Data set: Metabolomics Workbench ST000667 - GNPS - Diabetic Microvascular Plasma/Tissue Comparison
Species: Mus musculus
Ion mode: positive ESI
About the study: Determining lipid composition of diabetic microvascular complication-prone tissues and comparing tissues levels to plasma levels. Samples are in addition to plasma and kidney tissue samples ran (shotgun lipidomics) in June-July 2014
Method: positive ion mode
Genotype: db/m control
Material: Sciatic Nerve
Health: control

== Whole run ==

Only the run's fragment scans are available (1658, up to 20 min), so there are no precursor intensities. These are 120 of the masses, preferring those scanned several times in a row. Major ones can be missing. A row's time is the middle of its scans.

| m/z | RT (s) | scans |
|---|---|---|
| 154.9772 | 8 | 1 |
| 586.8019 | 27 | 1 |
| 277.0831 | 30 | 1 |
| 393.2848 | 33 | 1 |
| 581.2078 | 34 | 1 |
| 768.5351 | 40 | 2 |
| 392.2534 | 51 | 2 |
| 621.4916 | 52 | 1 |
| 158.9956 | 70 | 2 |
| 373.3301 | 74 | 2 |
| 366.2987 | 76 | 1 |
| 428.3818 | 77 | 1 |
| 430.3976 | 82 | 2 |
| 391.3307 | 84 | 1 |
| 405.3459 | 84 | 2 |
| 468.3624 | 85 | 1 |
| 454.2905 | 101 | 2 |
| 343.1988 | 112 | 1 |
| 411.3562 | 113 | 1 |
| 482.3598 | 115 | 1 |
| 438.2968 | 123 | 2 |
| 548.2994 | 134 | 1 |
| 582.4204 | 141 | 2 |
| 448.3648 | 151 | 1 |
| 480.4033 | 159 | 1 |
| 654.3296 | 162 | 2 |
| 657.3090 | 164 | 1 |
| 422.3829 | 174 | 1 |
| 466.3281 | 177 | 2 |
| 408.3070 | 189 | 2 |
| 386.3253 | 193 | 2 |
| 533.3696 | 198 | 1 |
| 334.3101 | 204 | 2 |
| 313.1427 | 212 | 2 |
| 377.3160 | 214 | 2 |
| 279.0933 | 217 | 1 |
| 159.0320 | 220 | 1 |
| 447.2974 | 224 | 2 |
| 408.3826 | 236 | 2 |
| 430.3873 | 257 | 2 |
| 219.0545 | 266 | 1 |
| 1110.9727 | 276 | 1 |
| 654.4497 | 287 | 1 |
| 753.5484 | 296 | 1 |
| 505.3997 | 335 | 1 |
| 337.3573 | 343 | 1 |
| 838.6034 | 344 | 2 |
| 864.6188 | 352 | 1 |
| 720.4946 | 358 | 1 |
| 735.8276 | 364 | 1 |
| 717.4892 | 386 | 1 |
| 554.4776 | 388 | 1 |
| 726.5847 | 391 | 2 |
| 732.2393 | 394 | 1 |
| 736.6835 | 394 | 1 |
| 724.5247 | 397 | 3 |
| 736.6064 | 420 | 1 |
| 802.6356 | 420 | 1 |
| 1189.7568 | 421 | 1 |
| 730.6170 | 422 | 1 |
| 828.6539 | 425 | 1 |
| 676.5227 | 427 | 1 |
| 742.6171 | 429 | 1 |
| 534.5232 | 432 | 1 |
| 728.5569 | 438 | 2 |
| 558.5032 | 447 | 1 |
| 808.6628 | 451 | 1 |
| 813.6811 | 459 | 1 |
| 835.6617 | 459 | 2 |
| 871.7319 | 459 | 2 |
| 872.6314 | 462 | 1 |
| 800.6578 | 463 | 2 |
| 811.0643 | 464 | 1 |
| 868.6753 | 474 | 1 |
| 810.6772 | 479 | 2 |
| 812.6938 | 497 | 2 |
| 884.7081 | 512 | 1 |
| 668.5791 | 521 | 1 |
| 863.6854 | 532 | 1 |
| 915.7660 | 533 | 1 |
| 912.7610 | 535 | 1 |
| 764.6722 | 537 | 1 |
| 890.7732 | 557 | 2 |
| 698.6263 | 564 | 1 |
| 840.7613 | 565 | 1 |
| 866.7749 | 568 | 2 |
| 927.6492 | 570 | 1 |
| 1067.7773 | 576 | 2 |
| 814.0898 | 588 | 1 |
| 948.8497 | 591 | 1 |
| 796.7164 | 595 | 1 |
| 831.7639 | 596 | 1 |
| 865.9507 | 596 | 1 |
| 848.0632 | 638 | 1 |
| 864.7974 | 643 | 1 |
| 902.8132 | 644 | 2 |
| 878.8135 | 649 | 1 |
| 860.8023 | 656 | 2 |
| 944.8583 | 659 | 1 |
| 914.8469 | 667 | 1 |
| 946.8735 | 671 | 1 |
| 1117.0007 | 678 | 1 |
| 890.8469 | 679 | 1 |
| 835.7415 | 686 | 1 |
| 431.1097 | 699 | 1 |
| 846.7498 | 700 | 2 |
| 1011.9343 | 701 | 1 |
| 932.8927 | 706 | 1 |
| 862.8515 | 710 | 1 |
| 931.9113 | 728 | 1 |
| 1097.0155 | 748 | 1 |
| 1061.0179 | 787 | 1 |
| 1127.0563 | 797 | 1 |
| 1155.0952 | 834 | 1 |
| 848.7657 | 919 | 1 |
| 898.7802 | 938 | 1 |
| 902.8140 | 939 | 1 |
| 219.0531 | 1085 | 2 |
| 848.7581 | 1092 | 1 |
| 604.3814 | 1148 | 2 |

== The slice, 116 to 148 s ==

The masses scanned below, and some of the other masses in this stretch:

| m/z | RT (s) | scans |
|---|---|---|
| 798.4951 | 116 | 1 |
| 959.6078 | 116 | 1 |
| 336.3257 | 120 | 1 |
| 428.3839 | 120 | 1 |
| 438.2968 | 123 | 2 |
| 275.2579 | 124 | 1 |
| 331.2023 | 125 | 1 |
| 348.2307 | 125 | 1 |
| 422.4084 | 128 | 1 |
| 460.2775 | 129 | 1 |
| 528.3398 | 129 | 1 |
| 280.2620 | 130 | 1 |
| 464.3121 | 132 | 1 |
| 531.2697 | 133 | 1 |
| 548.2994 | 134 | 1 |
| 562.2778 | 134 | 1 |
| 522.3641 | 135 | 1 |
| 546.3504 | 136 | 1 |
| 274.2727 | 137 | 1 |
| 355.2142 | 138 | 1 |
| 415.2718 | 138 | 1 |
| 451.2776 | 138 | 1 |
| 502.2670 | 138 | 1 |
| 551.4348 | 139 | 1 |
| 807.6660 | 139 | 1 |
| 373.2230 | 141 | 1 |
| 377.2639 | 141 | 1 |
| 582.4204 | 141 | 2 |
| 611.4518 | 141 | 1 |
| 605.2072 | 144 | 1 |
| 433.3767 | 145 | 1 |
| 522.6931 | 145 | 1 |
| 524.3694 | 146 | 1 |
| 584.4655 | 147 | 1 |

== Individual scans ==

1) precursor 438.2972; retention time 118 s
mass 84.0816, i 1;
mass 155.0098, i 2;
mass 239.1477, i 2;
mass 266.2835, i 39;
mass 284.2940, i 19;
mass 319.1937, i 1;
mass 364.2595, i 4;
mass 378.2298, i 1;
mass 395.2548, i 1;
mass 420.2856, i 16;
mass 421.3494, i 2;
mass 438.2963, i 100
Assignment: LPE O-16:1, C21H44NO6P, [M+H]+ (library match). Belongs to ether lysophosphatidylethanolamine.
Peak assignments: 438.2963 = C21H45NO6P+ (precursor); 420.2856 = C21H43NO5P+ (H2O lost); 364.2595 = C18H39NO4P+ (C3H6O2 lost); 284.2940 = C18H38NO+ (C3H7O5P lost); 266.2835 = C18H36N+ (C3H9O6P lost); 155.0098 = C3H8O5P+; 84.0816 = C5H10N+

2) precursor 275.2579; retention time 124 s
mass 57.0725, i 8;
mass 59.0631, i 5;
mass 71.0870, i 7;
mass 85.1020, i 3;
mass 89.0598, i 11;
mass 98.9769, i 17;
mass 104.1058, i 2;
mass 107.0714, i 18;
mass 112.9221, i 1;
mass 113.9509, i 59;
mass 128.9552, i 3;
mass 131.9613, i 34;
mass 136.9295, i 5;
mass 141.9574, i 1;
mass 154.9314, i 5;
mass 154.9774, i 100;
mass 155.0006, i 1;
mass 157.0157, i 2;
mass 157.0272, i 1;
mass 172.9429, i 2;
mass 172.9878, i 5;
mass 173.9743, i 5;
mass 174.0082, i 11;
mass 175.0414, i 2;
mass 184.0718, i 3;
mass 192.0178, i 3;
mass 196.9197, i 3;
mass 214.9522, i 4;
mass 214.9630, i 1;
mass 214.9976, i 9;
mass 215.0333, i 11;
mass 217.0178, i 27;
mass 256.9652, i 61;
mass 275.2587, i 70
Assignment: Best ion formula, uncertain: C16H35O3+. Much of the strong signal is not assigned to this ion.

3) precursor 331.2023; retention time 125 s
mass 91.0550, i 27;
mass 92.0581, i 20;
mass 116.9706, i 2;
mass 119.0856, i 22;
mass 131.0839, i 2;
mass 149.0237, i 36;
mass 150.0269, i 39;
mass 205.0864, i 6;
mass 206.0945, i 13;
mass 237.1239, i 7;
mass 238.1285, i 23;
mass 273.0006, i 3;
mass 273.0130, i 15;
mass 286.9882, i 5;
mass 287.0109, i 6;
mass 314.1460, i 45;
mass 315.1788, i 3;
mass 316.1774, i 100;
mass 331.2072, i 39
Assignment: Best ion formula, uncertain: C24H27O+. Another ion of the same compound would help confirm this. Much of the strong signal is not assigned to this ion.

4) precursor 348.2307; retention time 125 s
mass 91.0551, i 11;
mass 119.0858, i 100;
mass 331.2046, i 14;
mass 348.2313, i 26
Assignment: C24H30NO+; most likely C24H26O as [M+NH4]+. No structure assigned.
Peak assignments: 348.2313 = C24H30NO+ (precursor); 331.2046 = C24H27O+ (NH3 lost); 119.0858 = C9H11+; 91.0551 = C7H7+
Chance of each structure for C24H26O [M+NH4]+: 2,4-Bis(1-methyl-1-phenylethyl)phenol, CC(C)(c1ccccc1)c1ccc(O)c(C(C)(C)c2ccccc2)c1: 0.18; 3,5-bis(2-phenylpropan-2-yl)phenol, CC(C)(c1ccccc1)c1cc(O)cc(C(C)(C)c2ccccc2)c1: 0.03; something else: 0.79

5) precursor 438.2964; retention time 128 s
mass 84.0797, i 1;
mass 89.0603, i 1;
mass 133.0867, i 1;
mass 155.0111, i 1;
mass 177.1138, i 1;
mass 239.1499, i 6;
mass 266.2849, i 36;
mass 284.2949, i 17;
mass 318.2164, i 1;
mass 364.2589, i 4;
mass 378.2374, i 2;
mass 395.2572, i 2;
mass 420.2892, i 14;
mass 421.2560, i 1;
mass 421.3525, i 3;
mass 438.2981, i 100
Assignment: C21H44NO6P, [M+H]+: LPE O-16:1 or an isomer (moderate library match). (ether lysophosphatidylethanolamine).
Peak assignments: 438.2981 = C21H45NO6P+ (precursor); 420.2892 = C21H43NO5P+ (H2O lost); 364.2589 = C18H39NO4P+ (C3H6O2 lost); 284.2949 = C18H38NO+ (C3H7O5P lost); 266.2849 = C18H36N+ (C3H9O6P lost); 155.0111 = C3H8O5P+

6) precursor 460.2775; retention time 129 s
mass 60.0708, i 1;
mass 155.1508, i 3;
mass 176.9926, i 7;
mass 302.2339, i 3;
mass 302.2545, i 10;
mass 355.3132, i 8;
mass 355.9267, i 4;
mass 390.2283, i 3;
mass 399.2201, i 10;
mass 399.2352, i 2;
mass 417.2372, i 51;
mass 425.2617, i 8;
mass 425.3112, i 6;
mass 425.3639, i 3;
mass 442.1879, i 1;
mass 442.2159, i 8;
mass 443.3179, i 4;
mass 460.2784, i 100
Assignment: Likely the lipid LPE O-16:1 (C21H44NO6P, [M+Na]+). Another ion of the same compound would help confirm this.
Peak assignments: 460.2784 = C21H44NNaO6P+ (precursor); 417.2372 = C19H39NaO6P+ (C2H5N lost); 176.9926 = C3H7NaO5P+

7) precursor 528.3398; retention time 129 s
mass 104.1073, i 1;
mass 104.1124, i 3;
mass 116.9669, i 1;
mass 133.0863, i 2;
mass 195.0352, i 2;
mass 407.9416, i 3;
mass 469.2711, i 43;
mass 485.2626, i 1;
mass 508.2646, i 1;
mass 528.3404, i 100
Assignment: Composition C26H52NNaO6P+; not identified further. Likely class: Glycerophospholipids.
Peak assignments: 528.3404 = C26H52NNaO6P+ (precursor); 469.2711 = C23H43NaO6P+ (C3H9N lost)

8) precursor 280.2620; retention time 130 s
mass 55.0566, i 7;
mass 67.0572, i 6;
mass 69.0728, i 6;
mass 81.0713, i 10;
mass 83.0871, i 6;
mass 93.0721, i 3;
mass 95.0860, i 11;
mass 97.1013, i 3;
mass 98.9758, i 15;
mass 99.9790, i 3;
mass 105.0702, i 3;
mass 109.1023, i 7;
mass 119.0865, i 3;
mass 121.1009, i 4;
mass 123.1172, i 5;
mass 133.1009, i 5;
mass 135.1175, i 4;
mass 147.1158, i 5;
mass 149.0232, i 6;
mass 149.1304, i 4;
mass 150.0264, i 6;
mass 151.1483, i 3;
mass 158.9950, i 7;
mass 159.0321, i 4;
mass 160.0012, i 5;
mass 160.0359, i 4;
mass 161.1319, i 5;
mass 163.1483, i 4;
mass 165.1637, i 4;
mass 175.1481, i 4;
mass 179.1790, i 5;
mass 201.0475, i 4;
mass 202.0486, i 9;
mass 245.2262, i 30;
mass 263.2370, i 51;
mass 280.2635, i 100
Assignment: Composition C18H34NO+; not identified further.
Peak assignments: 280.2635 = C18H34NO+ (precursor); 263.2370 = C18H31O+ (NH3 lost); 245.2262 = C18H29+ (H2O + NH3 lost); 179.1790 = C13H23+ (C5H11NO lost); 165.1637 = C12H21+ (C6H13NO lost); 163.1483 = C12H19+ (C6H15NO lost); 151.1483 = C11H19+ (C7H15NO lost); 147.1158 = C11H15+; 135.1175 = C10H15+ (C8H19NO lost); 133.1009 = C10H13+; 123.1172 = C9H15+ (C9H19NO lost); 121.1009 = C9H13+ (C9H21NO lost); 119.0865 = C9H11+; 105.0702 = C8H9+; 97.1013 = C7H13+ (C11H21NO lost); 95.0860 = C7H11+ (C11H23NO lost)

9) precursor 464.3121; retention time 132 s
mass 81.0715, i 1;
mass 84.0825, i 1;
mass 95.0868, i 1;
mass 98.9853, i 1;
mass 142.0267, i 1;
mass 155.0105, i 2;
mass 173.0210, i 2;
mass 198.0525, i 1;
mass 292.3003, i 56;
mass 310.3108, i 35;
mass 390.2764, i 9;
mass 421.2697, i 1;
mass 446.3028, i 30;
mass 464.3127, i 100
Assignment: Composition C23H47NO6P+; not identified further. Likely class: Glycerophospholipids.
Peak assignments: 464.3127 = C23H47NO6P+ (precursor); 446.3028 = C23H45NO5P+ (H2O lost); 390.2764 = C20H41NO4P+ (C3H6O2 lost); 310.3108 = C20H40NO+ (C3H7O5P lost); 292.3003 = C20H38N+ (C3H9O6P lost)

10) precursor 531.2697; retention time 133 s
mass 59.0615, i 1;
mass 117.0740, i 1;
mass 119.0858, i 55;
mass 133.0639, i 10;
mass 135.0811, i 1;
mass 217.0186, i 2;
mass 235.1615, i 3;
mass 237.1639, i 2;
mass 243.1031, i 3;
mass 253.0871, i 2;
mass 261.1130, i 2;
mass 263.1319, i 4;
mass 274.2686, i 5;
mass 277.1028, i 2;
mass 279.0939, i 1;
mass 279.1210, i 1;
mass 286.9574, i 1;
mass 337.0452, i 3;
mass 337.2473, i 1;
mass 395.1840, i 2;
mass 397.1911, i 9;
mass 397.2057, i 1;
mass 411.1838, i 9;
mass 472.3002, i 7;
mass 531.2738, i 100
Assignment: Best ion formula, uncertain: C33H39O6+. Another ion of the same compound would help confirm this.
Peak assignments: 531.2738 = C33H39O6+ (precursor); 261.1130 = C15H17O4+; 243.1031 = C15H15O3+; 237.1639 = C18H21+; 133.0639 = C9H9O+; 119.0858 = C9H11+

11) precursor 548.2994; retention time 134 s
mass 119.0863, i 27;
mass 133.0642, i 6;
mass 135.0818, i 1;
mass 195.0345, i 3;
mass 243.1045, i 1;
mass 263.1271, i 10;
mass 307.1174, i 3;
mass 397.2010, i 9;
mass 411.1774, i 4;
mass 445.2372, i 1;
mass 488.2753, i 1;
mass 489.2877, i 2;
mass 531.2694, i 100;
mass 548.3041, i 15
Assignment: C33H42NO6+; most likely C33H38O6 as [M+NH4]+. No structure assigned.

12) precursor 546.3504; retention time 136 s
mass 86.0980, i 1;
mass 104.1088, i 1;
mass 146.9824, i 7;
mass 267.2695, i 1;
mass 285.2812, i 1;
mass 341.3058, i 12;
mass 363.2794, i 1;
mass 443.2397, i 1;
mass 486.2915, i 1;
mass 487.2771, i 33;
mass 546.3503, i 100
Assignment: Likely the lipid LPC 18:0 (C26H54NO7P, [M+Na]+).
Peak assignments: 546.3503 = C26H54NNaO7P+ (precursor); 487.2771 = C23H45NaO7P+ (C3H9N lost); 341.3058 = C21H41O3+; 146.9824 = C2H5NaO4P+

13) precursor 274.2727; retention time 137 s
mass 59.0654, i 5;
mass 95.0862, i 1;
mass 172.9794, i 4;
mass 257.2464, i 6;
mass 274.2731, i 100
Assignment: Composition C16H36NO2+; not identified further.

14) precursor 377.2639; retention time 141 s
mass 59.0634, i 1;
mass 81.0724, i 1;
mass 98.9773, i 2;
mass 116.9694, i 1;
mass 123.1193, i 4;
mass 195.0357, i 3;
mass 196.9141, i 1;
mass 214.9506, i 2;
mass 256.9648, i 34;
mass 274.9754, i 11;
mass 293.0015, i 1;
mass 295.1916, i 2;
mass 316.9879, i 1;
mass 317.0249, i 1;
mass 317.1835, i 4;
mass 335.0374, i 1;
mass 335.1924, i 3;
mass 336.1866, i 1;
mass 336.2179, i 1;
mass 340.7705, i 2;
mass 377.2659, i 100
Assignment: Composition C21H38NaO4+; not identified further. Another ion of the same compound would help confirm this.

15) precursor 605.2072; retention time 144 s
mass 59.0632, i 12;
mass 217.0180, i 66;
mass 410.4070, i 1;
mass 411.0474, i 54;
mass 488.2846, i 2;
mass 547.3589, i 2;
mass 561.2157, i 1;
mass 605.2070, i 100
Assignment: Tentative formulas, best first: C30H34N2NaO10+, score 0.11.

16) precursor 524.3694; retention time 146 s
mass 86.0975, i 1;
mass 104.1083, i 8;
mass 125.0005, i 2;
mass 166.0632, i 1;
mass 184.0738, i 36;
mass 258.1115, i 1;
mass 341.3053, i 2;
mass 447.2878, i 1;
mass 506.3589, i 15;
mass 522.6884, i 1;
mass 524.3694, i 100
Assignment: lysophosphatidylcholine; LPC 18:0; C26H54NO7P; [M+H]+.
Peak assignments: 524.3694 = C26H55NO7P+ (precursor); 506.3589 = C26H53NO6P+ (H2O lost); 341.3053 = C21H41O3+ (C5H14NO4P lost); 184.0738 = C5H15NO4P+; 125.0005 = C2H6O4P+

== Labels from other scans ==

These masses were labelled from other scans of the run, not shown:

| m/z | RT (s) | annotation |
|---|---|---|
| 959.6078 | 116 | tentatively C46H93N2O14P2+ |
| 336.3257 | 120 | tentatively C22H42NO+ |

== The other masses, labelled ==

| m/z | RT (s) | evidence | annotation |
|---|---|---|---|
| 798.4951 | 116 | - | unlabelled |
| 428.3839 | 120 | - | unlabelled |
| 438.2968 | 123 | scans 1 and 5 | putatively LPE O-16:1, C21H44NO6P [M+H]+ |
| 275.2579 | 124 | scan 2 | tentatively C16H35O3+ (the spectrum may be mixed) |
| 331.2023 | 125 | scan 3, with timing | probably [M+H]+ of the molecule that gives 348.2307 (C24H26O) |
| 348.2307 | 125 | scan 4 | probably C24H26O [M+NH4]+ |
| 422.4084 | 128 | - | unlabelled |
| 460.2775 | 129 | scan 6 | likely LPE O-16:1, C21H44NO6P [M+Na]+ |
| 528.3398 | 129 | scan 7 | C26H52NNaO6P+ |
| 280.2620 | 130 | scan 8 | C18H34NO+ |
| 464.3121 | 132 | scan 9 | C23H47NO6P+ |
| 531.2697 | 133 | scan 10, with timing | probably [M+H]+ of the molecule that gives 548.2994 (C33H38O6) |
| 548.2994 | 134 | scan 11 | probably C33H38O6 [M+NH4]+ |
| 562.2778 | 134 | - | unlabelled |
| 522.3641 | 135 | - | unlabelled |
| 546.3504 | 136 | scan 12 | likely LPC 18:0, C26H54NO7P [M+Na]+ |
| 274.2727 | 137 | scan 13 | probably C16H36NO2+ |
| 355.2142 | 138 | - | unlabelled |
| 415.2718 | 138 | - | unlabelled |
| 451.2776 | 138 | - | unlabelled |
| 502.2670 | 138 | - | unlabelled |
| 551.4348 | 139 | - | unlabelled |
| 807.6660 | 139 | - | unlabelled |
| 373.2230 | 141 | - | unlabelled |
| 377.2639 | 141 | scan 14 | probably C21H38NaO4+ |
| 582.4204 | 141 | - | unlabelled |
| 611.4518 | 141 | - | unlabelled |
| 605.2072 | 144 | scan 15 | unlabelled |
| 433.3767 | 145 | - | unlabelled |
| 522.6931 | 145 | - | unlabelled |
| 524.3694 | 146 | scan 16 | LPC 18:0, C26H54NO7P [M+H]+ |
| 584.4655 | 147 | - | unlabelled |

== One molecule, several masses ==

- At 125 s, 2 masses probably come from one molecule, C24H26O: 348.2307 [M+NH4]+ and 331.2023 [M+H]+.
- At 134 s, 2 masses probably come from one molecule, C33H38O6: 548.2994 [M+NH4]+ and 531.2697 [M+H]+.